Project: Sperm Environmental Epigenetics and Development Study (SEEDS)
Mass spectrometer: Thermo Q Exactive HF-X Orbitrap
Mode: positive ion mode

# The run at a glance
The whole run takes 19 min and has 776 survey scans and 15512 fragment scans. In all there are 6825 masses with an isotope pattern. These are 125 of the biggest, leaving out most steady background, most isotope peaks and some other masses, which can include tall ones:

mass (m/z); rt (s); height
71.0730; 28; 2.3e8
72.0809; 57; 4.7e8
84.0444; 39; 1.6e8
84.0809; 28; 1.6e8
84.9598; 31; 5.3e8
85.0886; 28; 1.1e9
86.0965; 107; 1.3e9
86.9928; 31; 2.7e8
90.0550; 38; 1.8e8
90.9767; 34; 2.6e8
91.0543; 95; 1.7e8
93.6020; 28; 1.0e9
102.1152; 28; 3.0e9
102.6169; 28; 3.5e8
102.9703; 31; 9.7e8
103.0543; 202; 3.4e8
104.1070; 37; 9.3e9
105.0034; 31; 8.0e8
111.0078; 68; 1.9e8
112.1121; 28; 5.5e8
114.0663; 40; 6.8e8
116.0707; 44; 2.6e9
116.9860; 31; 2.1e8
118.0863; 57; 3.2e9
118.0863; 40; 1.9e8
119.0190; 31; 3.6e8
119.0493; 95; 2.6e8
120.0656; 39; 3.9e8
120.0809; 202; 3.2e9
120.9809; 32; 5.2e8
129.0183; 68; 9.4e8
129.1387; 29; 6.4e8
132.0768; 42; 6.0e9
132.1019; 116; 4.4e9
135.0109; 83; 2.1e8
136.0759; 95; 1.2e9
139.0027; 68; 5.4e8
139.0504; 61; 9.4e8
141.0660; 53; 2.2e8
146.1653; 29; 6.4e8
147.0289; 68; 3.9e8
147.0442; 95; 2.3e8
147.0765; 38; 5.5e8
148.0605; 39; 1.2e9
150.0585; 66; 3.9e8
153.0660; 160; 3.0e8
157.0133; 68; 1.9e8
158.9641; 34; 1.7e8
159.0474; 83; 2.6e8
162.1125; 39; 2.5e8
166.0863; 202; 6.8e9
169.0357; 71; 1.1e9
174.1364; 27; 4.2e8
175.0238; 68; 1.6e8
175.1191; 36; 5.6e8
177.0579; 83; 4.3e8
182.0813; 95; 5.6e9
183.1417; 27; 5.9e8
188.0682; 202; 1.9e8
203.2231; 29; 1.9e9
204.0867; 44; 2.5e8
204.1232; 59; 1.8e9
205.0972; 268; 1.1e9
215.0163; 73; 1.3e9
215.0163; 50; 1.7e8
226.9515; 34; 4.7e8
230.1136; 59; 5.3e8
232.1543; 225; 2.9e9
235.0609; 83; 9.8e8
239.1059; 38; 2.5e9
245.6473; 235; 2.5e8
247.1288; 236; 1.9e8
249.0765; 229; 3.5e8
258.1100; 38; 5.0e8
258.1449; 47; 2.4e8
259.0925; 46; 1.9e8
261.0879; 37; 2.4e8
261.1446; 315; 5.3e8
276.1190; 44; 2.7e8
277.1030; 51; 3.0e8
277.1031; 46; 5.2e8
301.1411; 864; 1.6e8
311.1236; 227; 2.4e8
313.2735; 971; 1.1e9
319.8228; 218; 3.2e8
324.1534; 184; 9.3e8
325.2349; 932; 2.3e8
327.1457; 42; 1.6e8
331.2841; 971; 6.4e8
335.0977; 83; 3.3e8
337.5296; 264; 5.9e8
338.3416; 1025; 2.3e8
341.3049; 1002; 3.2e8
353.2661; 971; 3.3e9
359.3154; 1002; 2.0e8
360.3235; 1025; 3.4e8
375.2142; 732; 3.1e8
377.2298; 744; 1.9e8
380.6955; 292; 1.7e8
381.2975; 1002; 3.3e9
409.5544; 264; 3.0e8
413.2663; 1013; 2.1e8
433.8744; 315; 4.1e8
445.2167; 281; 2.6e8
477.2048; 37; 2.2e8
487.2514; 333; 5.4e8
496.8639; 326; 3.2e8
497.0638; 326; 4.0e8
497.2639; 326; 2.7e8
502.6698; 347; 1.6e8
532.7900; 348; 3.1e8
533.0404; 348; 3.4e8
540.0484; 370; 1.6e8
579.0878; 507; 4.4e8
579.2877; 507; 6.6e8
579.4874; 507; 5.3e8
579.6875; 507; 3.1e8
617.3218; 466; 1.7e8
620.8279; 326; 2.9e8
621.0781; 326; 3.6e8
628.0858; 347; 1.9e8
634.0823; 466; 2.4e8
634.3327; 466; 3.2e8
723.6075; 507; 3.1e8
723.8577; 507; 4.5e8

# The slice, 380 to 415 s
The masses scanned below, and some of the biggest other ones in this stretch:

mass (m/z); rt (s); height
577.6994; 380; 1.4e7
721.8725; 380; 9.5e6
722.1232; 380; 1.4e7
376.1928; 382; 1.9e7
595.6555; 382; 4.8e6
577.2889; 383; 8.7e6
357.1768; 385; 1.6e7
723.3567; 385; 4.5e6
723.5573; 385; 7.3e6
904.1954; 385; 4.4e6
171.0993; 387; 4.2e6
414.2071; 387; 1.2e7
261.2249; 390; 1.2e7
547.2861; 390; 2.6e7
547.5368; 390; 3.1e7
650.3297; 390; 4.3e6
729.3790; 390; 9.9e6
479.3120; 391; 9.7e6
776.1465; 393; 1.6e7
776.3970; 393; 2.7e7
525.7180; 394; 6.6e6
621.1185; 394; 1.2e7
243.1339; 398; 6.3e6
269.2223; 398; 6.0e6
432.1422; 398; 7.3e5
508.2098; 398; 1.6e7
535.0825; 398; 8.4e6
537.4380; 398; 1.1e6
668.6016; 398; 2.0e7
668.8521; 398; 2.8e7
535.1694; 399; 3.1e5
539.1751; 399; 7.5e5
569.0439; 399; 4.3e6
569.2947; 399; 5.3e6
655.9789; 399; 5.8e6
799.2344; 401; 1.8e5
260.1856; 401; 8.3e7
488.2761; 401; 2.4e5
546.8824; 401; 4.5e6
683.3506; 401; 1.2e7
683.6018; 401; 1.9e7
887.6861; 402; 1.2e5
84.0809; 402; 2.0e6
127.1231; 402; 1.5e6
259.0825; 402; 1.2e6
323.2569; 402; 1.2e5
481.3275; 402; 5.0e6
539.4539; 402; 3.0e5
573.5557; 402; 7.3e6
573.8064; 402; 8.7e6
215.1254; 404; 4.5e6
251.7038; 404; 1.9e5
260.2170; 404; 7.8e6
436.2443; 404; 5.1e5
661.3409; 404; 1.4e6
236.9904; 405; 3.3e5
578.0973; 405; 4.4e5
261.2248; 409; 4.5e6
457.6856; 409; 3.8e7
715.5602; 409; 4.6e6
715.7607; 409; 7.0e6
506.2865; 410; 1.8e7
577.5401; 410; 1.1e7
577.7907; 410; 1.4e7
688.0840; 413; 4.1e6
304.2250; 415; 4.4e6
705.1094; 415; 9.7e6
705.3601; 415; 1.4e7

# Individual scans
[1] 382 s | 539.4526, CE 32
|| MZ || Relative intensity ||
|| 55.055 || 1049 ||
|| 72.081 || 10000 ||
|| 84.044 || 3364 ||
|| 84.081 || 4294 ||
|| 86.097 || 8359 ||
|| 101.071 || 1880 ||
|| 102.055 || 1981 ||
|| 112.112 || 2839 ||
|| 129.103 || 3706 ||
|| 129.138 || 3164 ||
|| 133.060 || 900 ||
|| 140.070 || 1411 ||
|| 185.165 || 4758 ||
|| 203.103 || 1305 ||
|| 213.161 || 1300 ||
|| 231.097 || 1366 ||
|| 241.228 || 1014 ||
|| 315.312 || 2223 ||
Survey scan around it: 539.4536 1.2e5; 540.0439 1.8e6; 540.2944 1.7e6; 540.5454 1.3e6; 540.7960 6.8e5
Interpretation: Candidate ion formulas, none certain: C30H59N4O4+ 0.81. Top candidate: [M+H]+ of C30H58N4O4. Assuming C30H59N4O4+: fragments: 315.312 C17H39N4O+, 241.228 C14H29N2O+, 213.161 C11H21N2O2+, 203.103 C8H15N2O4+, 185.165 C10H21N2O+, 140.070 C7H10NO2+, 133.060 C4H9N2O3+, 129.138 C7H17N2+, 129.103 C6H13N2O+, 112.112 C7H14N+, 102.055 C4H8NO2+, 101.071 C4H9N2O+, 86.097 C5H12N+, 84.081 C5H10N+, 84.044 C4H6NO+, 72.081 C4H10N+, 55.055 C4H7+. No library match. The spectrum may be mixed.

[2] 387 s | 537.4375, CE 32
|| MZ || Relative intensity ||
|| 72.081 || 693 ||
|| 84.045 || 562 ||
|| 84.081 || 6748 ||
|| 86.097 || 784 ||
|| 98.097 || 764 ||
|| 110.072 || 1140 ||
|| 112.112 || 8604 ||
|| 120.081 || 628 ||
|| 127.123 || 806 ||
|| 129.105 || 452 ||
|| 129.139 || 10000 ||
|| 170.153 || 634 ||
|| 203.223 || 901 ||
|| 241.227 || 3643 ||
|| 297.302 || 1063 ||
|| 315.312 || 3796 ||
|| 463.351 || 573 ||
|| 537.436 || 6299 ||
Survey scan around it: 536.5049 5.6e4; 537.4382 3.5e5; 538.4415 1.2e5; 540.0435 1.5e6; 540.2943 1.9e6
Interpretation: Small ions: 129.139 C7H17N2+, 127.123 C7H15N2+, 120.081 C8H10N+, 112.112 C7H14N+, 110.072 C5H8N3+, 98.097 C6H12N+, 86.097 C5H12N+, 84.081 C5H10N+, 84.045 C4H6NO+, 72.081 C4H10N+. Possible markers: 84.081 (lysine or pipecolate immonium). Candidate ion formulas, none certain: C30H57N4O4+ 0.23. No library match.

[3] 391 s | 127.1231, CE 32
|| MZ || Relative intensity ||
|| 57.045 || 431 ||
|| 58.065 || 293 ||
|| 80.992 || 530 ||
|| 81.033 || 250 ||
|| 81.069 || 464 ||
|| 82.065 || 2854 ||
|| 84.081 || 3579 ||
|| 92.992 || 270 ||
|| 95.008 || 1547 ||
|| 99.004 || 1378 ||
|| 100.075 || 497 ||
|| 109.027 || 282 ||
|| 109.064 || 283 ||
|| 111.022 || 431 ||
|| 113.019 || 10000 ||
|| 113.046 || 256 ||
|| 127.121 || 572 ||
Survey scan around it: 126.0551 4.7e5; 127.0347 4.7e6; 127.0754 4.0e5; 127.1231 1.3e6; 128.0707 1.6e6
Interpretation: Best ion formula, uncertain: C7H15N2+. The call may need more than this one scan. Much of the strong signal is not assigned to this ion. The spectrum may be mixed.

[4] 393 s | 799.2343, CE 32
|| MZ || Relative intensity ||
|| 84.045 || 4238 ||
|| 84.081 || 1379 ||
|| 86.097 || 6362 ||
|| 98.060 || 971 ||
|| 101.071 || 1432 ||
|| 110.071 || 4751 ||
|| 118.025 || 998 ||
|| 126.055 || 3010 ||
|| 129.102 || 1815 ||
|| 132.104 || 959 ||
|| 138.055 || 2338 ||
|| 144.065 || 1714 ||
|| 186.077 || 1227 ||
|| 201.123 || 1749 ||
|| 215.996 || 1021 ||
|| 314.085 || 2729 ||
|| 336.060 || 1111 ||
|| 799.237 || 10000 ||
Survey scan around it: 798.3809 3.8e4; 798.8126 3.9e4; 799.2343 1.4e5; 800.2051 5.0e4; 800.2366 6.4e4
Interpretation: Small ions: 144.065 C6H10NO3+, 138.055 C7H8NO2+, 126.055 C6H8NO2+, 110.071 C5H8N3+, 101.071 C4H9N2O+, 98.060 C5H8NO+, 86.097 C5H12N+, 84.081 C5H10N+, 84.045 C4H6NO+. Possible markers: 110.071 (histidine immonium), 86.097 (leucine or isoleucine immonium), 84.081 (lysine or pipecolate immonium). No confident formula. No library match.

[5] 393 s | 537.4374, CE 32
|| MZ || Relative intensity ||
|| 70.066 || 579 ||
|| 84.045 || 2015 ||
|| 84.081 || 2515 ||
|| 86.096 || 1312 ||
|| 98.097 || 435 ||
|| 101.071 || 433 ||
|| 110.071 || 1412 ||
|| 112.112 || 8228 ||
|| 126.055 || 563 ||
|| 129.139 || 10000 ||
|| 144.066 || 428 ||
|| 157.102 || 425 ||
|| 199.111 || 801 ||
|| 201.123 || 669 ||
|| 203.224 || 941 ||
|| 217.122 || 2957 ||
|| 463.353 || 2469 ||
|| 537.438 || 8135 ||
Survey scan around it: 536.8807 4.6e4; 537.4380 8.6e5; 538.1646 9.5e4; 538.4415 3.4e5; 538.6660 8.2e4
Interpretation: Small ions: 129.139 C7H17N2+, 126.055 C6H8NO2+, 112.112 C7H14N+, 110.071 C5H8N3+, 86.096 C5H12N+, 84.081 C5H10N+, 84.045 C4H6NO+, 70.066 C4H8N+. Possible markers: 84.081 (lysine or pipecolate immonium), 84.045 (glutamate or glutamine fragment). Candidate ion formulas, none certain: C30H57N4O4+ 0.26. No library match. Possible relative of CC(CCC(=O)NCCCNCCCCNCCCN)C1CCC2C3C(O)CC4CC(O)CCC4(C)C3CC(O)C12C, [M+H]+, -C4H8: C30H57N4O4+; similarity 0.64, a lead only.

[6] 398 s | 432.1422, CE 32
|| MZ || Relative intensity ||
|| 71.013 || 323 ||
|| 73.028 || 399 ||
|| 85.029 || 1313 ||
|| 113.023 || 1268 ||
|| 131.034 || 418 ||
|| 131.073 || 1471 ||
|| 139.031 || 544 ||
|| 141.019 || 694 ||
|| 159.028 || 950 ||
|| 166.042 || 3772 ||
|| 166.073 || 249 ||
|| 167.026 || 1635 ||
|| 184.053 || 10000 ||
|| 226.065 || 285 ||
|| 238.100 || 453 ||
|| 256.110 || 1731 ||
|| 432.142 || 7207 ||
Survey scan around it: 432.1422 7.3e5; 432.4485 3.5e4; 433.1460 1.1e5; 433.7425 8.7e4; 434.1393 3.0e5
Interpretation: Ion C19H27ClNO8+, likely [M+H]+ of C19H26ClNO8; structure open. Class: Organooxygen compounds.
Peak assignments: 85.029 C4H5O2+; 113.023 C5H5O3+; 131.034 C5H7O4+; 131.073 C9H9N+•; 139.031 C8H8Cl+; 141.019 C6H5O4+; 166.042 C9H9ClN+; 167.026 C9H8ClO+; 184.053 C9H11ClNO+; 238.100 C13H17ClNO+ (C6H10O7 lost); 256.110 C13H19ClNO2+ (C6H8O6 lost); 432.142 C19H27ClNO8+ (precursor)
Candidates for C19H26ClNO8 [M+H]+, with the chance of each: CC(NC(C)(C)COC1OC(C(=O)O)C(O)C(O)C1O)C(=O)c1cccc(Cl)c1 (in silico), p=16%; CC1NC(C)(C)COC1(OC1OC(C(=O)O)C(O)C(O)C1O)c1cccc(Cl)c1, p=16%; something else, p=68%

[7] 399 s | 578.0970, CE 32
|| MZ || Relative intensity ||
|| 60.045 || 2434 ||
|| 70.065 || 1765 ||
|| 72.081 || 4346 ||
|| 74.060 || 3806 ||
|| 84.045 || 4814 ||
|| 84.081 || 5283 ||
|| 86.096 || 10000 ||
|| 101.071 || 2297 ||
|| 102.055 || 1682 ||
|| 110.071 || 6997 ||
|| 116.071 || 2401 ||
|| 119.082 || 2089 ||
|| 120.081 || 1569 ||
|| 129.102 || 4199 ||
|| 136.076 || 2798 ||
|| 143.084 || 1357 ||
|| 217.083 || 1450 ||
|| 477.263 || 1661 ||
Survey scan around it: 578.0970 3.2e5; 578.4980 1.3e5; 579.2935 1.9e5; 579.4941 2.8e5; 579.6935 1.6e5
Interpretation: Small ions: 129.102 C6H13N2O+, 120.081 C8H10N+, 119.082 C4H11N2O2+, 116.071 C5H10NO2+, 110.071 C5H8N3+, 102.055 C4H8NO2+, 101.071 C4H9N2O+, 86.096 C5H12N+, 84.081 C5H10N+, 84.045 C4H6NO+, 74.060 C3H8NO+, 72.081 C4H10N+, 70.065 C4H8N+, 60.045 C2H6NO+. Possible markers: 120.081 (phenylalanine immonium), 110.071 (histidine immonium), 86.096 (leucine or isoleucine immonium). No confident formula. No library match. The spectrum may be mixed.

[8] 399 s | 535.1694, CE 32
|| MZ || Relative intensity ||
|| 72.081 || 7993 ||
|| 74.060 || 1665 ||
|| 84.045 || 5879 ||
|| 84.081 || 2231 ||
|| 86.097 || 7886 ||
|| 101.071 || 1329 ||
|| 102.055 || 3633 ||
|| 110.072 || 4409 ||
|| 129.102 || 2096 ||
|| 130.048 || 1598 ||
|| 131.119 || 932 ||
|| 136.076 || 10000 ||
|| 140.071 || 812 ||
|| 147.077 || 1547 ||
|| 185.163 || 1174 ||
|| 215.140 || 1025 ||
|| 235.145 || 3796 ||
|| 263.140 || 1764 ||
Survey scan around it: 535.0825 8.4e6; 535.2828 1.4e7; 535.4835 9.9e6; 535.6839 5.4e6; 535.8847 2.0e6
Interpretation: Small ions: 147.077 C5H11N2O3+, 140.071 C7H10NO2+, 136.076 C8H10NO+, 131.119 C6H15N2O+, 129.102 C6H13N2O+, 110.072 C5H8N3+, 102.055 C4H8NO2+, 101.071 C4H9N2O+, 86.097 C5H12N+, 84.081 C5H10N+, 84.045 C4H6NO+, 74.060 C3H8NO+, 72.081 C4H10N+. Possible markers: 136.076 (tyrosine immonium), 110.072 (histidine immonium), 86.097 (leucine or isoleucine immonium). No confident formula. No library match. The spectrum may be mixed.

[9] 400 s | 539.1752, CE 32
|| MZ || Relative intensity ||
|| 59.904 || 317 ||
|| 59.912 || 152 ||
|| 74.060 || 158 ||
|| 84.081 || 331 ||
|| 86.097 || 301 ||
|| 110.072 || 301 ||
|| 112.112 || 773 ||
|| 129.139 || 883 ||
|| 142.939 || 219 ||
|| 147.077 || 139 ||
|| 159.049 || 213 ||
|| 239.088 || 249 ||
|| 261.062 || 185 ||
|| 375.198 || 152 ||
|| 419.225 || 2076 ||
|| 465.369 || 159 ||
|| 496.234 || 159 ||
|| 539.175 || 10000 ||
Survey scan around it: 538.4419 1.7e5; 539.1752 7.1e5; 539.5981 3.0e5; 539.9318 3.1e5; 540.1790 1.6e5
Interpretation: Small ions: 147.077 C5H11N2O3+, 129.139 C7H17N2+, 112.112 C7H14N+, 110.072 C5H8N3+, 86.097 C5H12N+, 84.081 C5H10N+, 74.060 C3H8NO+. Possible markers: 84.081 (lysine or pipecolate immonium). No confident formula. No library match.

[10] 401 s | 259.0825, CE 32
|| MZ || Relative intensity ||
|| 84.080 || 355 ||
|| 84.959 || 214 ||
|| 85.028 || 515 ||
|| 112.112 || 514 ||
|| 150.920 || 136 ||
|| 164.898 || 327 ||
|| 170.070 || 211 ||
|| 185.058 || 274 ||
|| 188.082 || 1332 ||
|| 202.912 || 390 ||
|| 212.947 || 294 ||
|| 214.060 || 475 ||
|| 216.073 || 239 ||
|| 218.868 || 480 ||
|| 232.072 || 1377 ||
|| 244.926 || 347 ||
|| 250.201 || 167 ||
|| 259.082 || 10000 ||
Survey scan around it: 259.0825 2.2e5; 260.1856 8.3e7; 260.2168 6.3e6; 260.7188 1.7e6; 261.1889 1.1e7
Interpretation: Losses from the precursor: HCN to 232.072, CH3NO to 214.060. Small ions: 112.112 C7H14N+, 84.080 C5H10N+. Possible markers: 84.080 (lysine or pipecolate immonium). No confident formula. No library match. The spectrum may be mixed.

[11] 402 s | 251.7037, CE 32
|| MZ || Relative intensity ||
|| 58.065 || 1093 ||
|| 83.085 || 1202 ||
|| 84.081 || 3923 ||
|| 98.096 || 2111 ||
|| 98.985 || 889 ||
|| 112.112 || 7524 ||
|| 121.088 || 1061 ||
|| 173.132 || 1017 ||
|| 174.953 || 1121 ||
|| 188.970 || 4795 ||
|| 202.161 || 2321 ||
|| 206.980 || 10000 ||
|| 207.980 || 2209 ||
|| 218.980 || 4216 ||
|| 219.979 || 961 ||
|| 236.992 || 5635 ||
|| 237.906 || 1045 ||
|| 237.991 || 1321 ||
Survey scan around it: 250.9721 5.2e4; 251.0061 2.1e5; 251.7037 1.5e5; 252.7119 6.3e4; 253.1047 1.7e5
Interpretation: No confident formula. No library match. The spectrum may be mixed.

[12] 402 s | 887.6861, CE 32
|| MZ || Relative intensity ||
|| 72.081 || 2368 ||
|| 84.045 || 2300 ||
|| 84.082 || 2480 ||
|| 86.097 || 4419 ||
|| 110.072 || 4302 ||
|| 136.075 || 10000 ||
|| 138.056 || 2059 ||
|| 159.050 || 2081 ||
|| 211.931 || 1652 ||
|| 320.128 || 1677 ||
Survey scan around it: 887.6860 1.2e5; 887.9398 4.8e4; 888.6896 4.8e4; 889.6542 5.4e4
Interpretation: Small ions: 136.075 C8H10NO+, 86.097 C5H12N+, 84.045 C4H6NO+, 72.081 C4H10N+. Possible markers: 136.075 (tyrosine immonium), 86.097 (leucine or isoleucine immonium), 84.045 (glutamate or glutamine fragment). No confident formula. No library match.

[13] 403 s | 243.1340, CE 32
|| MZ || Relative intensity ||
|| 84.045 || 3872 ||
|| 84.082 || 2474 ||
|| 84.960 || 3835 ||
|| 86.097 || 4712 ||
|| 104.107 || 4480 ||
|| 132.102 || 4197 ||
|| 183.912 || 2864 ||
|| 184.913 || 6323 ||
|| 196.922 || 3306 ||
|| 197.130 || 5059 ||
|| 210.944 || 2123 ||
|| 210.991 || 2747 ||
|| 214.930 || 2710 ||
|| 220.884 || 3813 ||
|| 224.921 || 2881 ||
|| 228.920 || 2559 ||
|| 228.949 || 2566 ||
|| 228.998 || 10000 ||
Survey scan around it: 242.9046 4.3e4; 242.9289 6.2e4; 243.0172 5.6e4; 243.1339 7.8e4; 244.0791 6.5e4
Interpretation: Losses from the precursor: CH2O2 to 197.130. Small ions: 132.102 C6H14NO2+, 104.107 C5H14NO+, 86.097 C5H12N+. Possible markers: 104.107 (choline), 86.097 (leucine or isoleucine immonium). No confident formula. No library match. The spectrum may be mixed.

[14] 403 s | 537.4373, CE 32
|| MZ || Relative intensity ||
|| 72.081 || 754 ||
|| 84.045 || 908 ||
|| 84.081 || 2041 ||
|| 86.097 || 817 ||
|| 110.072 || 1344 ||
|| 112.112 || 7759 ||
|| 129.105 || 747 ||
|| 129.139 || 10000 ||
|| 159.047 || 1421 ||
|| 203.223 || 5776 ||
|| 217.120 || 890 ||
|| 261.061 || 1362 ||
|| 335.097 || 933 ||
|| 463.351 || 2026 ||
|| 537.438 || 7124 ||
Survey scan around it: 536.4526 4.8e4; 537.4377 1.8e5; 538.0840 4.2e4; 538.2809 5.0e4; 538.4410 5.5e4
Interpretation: Small ions: 129.139 C7H17N2+, 112.112 C7H14N+, 110.072 C5H8N3+, 86.097 C5H12N+, 84.081 C5H10N+, 84.045 C4H6NO+, 72.081 C4H10N+. Possible markers: 84.081 (lysine or pipecolate immonium). Candidate ion formulas, none certain: C30H57N4O4+ 0.32. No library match.

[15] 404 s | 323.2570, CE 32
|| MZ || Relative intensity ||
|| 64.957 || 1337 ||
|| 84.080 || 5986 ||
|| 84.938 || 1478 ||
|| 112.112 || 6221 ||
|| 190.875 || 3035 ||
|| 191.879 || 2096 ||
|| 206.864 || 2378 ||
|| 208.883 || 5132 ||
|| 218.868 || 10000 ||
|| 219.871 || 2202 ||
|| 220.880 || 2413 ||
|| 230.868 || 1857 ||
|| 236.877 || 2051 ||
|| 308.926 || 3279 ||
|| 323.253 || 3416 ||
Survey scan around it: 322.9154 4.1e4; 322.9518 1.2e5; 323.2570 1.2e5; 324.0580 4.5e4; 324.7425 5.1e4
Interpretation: Small ions: 112.112 C7H14N+, 84.080 C5H10N+. Possible markers: 84.080 (lysine or pipecolate immonium). No confident formula. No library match. The spectrum may be mixed.

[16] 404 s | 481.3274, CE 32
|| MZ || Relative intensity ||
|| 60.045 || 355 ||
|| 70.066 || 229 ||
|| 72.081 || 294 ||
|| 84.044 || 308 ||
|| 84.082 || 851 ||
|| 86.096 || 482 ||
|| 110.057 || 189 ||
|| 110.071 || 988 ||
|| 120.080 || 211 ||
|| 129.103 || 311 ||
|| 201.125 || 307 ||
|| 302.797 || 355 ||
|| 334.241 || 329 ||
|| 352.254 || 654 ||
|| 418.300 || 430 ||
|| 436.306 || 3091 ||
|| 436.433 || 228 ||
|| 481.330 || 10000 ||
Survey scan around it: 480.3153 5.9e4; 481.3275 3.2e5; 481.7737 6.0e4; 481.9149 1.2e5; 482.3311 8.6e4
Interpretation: Best ion formula, uncertain: C26H45N2O6+. A better scan would help confirm this.
Peak assignments: 60.045 C2H6NO+; 70.066 C4H8N+; 72.081 C4H10N+; 84.044 C4H6NO+; 84.082 C5H10N+; 86.096 C5H12N+; 120.080 C8H10N+; 129.103 C6H13N2O+; 334.241 C23H30N2+•; 436.306 C25H42NO5+ (CH3NO lost); 481.330 C26H45N2O6+ (precursor)

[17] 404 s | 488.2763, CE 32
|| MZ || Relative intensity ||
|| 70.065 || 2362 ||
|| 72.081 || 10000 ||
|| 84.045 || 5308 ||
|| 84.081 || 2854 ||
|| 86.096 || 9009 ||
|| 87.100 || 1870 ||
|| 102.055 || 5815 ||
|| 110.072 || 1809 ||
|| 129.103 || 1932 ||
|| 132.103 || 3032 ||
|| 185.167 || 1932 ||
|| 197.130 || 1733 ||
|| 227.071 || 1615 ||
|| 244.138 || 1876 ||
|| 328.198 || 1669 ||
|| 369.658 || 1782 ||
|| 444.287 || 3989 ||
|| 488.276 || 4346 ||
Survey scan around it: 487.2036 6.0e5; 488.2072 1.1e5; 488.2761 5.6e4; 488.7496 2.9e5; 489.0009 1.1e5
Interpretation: Best ion formula, uncertain: C26H38N3O6+. This ion alone may not settle the call. The spectrum may be mixed.
Peak assignments: 70.065 C4H8N+; 72.081 C4H10N+; 84.045 C4H6NO+; 84.081 C5H10N+; 86.096 C5H12N+; 102.055 C4H8NO2+; 110.072 C5H8N3+; 129.103 C6H13N2O+; 132.103 C6H14NO2+; 227.071 C14H11O3+; 444.287 C25H38N3O4+ (CO2 lost); 488.276 C26H38N3O6+ (precursor)

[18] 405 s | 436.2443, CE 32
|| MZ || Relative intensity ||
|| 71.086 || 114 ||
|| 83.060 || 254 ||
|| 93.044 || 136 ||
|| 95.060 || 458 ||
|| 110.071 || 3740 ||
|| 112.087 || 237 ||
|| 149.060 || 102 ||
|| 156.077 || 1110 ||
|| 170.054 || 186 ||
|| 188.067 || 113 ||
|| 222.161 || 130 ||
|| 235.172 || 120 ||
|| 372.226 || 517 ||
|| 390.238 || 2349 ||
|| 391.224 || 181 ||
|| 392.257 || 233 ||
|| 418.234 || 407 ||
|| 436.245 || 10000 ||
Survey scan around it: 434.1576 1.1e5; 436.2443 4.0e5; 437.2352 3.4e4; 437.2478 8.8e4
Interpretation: Ion C22H34N3O6+, likely [M+H]+ of C22H33N3O6; structure open.
Peak assignments: 83.060 C4H7N2+; 95.060 C5H7N2+; 110.071 C5H8N3+; 112.087 C5H10N3+; 156.077 C6H10N3O2+; 372.226 C18H32N2O6+•; 390.238 C21H32N3O4+ (CH2O2 lost); 391.224 C21H31N2O5+ (CH3NO lost); 418.234 C22H32N3O5+ (H2O lost); 436.245 C22H34N3O6+ (precursor)

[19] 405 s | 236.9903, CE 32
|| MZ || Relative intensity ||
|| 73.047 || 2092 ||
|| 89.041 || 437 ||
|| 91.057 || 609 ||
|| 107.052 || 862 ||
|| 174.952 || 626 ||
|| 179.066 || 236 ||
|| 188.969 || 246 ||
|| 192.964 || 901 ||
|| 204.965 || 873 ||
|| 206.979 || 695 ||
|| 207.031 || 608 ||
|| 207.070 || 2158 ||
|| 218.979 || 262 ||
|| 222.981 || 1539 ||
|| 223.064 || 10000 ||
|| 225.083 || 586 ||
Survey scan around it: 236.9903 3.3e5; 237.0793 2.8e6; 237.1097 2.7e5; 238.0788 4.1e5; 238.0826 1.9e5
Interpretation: Likely siloxane background ion. The spectrum may be mixed.

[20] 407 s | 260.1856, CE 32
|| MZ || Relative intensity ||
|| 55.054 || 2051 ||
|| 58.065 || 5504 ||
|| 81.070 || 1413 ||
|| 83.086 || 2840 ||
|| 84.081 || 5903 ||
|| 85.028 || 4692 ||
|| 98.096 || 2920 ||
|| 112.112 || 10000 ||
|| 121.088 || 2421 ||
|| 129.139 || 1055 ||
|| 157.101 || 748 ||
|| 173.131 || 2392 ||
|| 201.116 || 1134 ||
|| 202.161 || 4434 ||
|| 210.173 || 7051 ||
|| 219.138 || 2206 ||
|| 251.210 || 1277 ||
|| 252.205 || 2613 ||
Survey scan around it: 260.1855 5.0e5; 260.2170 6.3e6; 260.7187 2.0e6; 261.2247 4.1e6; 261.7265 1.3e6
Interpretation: Best ion formula, uncertain: C13H26NO4+. The spectrum may be mixed.
Peak assignments: 55.054 C4H7+; 58.065 C3H8N+; 81.070 C6H9+ (C7H17NO4 lost); 83.086 C6H11+ (C7H15NO4 lost); 84.081 C5H10N+ (C8H16O4 lost); 85.028 C4H5O2+ (C9H21NO2 lost); 98.096 C6H12N+ (C7H14O4 lost); 112.112 C7H14N+ (C6H12O4 lost); 121.088 C8H11N+•; 157.101 C12H13+

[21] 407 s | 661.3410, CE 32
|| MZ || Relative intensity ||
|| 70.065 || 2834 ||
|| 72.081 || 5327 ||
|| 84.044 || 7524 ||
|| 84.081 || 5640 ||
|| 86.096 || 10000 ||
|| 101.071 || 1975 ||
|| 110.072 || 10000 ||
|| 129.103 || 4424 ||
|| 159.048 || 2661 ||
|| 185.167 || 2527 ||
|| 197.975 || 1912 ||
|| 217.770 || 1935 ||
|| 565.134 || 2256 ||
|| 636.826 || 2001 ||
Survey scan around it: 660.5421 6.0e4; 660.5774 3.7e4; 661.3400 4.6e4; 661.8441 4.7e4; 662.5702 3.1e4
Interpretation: Tentatively CCC(C)C(NC(=O)C(CCC(=O)O)NC(=O)C(CCC(=O)O)NC(=O)C(NC(=O)C(N)C(C)C)C(C)O)C(=O)NC(C)C(=O)O or a related isomer (C28H48N6O12, [M+H]+). Class: Carboxylic acids and derivatives. A better scan would help confirm this. The spectrum may be mixed.
Peak assignments: 70.065 C4H8N+; 72.081 C4H10N+; 84.044 C4H6NO+; 84.081 C5H10N+; 86.096 C5H12N+; 101.071 C4H9N2O+; 110.072 C5H8N3+

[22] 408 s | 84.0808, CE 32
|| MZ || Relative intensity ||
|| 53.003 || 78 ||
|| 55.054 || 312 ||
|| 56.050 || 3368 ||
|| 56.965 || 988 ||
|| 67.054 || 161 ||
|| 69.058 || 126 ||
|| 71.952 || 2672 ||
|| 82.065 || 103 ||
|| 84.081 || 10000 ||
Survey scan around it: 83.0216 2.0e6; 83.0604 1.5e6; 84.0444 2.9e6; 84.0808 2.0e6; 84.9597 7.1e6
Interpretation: The ion is C5H10N+. A better scan would help confirm this. The spectrum may be mixed.

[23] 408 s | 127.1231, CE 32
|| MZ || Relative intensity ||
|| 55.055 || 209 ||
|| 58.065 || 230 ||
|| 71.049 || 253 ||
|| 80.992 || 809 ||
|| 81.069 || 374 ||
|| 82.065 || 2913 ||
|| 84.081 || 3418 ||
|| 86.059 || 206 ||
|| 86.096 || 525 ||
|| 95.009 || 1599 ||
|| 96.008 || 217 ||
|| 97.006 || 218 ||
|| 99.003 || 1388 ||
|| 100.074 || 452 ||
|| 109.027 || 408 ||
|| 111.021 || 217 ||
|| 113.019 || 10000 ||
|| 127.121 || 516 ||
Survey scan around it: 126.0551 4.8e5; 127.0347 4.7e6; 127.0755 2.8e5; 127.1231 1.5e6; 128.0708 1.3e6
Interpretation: Best ion formula, uncertain: C7H15N2+. The call may need more than this one scan. Much of the strong signal is not assigned to this ion. The spectrum may be mixed.

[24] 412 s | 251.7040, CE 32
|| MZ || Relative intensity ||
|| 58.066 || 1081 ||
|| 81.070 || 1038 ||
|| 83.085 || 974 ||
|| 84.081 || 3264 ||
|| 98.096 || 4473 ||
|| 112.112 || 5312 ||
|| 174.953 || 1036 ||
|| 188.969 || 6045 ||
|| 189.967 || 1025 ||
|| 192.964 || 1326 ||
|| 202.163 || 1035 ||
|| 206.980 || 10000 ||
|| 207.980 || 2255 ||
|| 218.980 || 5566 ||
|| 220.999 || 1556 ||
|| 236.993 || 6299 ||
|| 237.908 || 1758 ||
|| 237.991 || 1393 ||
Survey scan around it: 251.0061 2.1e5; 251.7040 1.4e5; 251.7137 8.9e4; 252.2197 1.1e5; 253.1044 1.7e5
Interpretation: No confident formula. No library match. The spectrum may be mixed.

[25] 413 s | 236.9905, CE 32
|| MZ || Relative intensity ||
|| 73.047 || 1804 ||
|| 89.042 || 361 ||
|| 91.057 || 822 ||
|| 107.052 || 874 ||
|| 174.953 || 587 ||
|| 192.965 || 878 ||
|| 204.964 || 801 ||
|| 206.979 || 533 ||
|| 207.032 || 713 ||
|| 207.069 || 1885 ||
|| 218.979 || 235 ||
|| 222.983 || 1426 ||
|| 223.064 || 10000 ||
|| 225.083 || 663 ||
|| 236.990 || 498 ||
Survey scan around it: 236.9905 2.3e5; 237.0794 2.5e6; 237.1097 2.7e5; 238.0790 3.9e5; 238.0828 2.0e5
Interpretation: Likely siloxane background ion. The spectrum may be mixed.

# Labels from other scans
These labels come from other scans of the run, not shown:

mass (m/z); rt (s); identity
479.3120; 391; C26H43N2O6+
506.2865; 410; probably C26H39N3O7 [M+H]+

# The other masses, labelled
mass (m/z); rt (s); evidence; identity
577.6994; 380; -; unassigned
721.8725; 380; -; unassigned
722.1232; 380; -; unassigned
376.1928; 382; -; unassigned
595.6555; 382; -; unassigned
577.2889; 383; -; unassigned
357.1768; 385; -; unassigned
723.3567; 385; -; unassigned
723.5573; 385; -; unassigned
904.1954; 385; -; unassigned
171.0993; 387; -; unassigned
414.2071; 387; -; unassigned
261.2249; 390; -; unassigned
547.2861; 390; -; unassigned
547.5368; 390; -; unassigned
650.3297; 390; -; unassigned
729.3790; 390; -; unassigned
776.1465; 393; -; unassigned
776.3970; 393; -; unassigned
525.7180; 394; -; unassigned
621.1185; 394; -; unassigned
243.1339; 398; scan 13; unassigned
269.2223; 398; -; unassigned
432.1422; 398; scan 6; probably C19H26ClNO8 [M+H]+
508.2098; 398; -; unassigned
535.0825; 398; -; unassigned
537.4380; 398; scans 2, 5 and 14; unassigned
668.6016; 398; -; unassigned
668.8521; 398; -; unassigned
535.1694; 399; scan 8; unassigned
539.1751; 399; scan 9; unassigned
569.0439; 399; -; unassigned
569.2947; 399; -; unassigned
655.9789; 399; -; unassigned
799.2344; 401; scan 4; unassigned
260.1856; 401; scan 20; tentatively C13H26NO4+ (the spectrum may be mixed)
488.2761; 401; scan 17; tentatively C26H38N3O6+ (the spectrum may be mixed)
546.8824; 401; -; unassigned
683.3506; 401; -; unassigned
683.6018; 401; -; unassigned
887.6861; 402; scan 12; unassigned
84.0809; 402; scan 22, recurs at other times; probably C5H10N+ (the spectrum may be mixed) (perhaps background, or a peak's tail)
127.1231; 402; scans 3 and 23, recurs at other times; tentatively C7H15N2+ (the spectrum may be mixed) (perhaps background, or a peak's tail)
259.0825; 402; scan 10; unassigned
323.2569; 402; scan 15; unassigned
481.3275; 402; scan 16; tentatively C26H45N2O6+
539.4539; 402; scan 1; unassigned
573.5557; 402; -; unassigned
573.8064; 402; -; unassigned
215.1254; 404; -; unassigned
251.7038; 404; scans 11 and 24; unassigned
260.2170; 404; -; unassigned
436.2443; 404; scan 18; probably C22H33N3O6 [M+H]+
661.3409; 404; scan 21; tentatively CCC(C)C(NC(=O)C(CCC(=O)O)NC(=O)C(CCC(=O)O)NC(=O)C(NC(=O)C(N)C(C)C)C(C)O)C(=O)NC(C)C(=O)O or an isomer, C28H48N6O12 [M+H]+ (the spectrum may be mixed)
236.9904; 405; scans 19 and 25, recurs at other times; probably a siloxane background ion (perhaps background, or a peak's tail)
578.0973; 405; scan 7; unassigned
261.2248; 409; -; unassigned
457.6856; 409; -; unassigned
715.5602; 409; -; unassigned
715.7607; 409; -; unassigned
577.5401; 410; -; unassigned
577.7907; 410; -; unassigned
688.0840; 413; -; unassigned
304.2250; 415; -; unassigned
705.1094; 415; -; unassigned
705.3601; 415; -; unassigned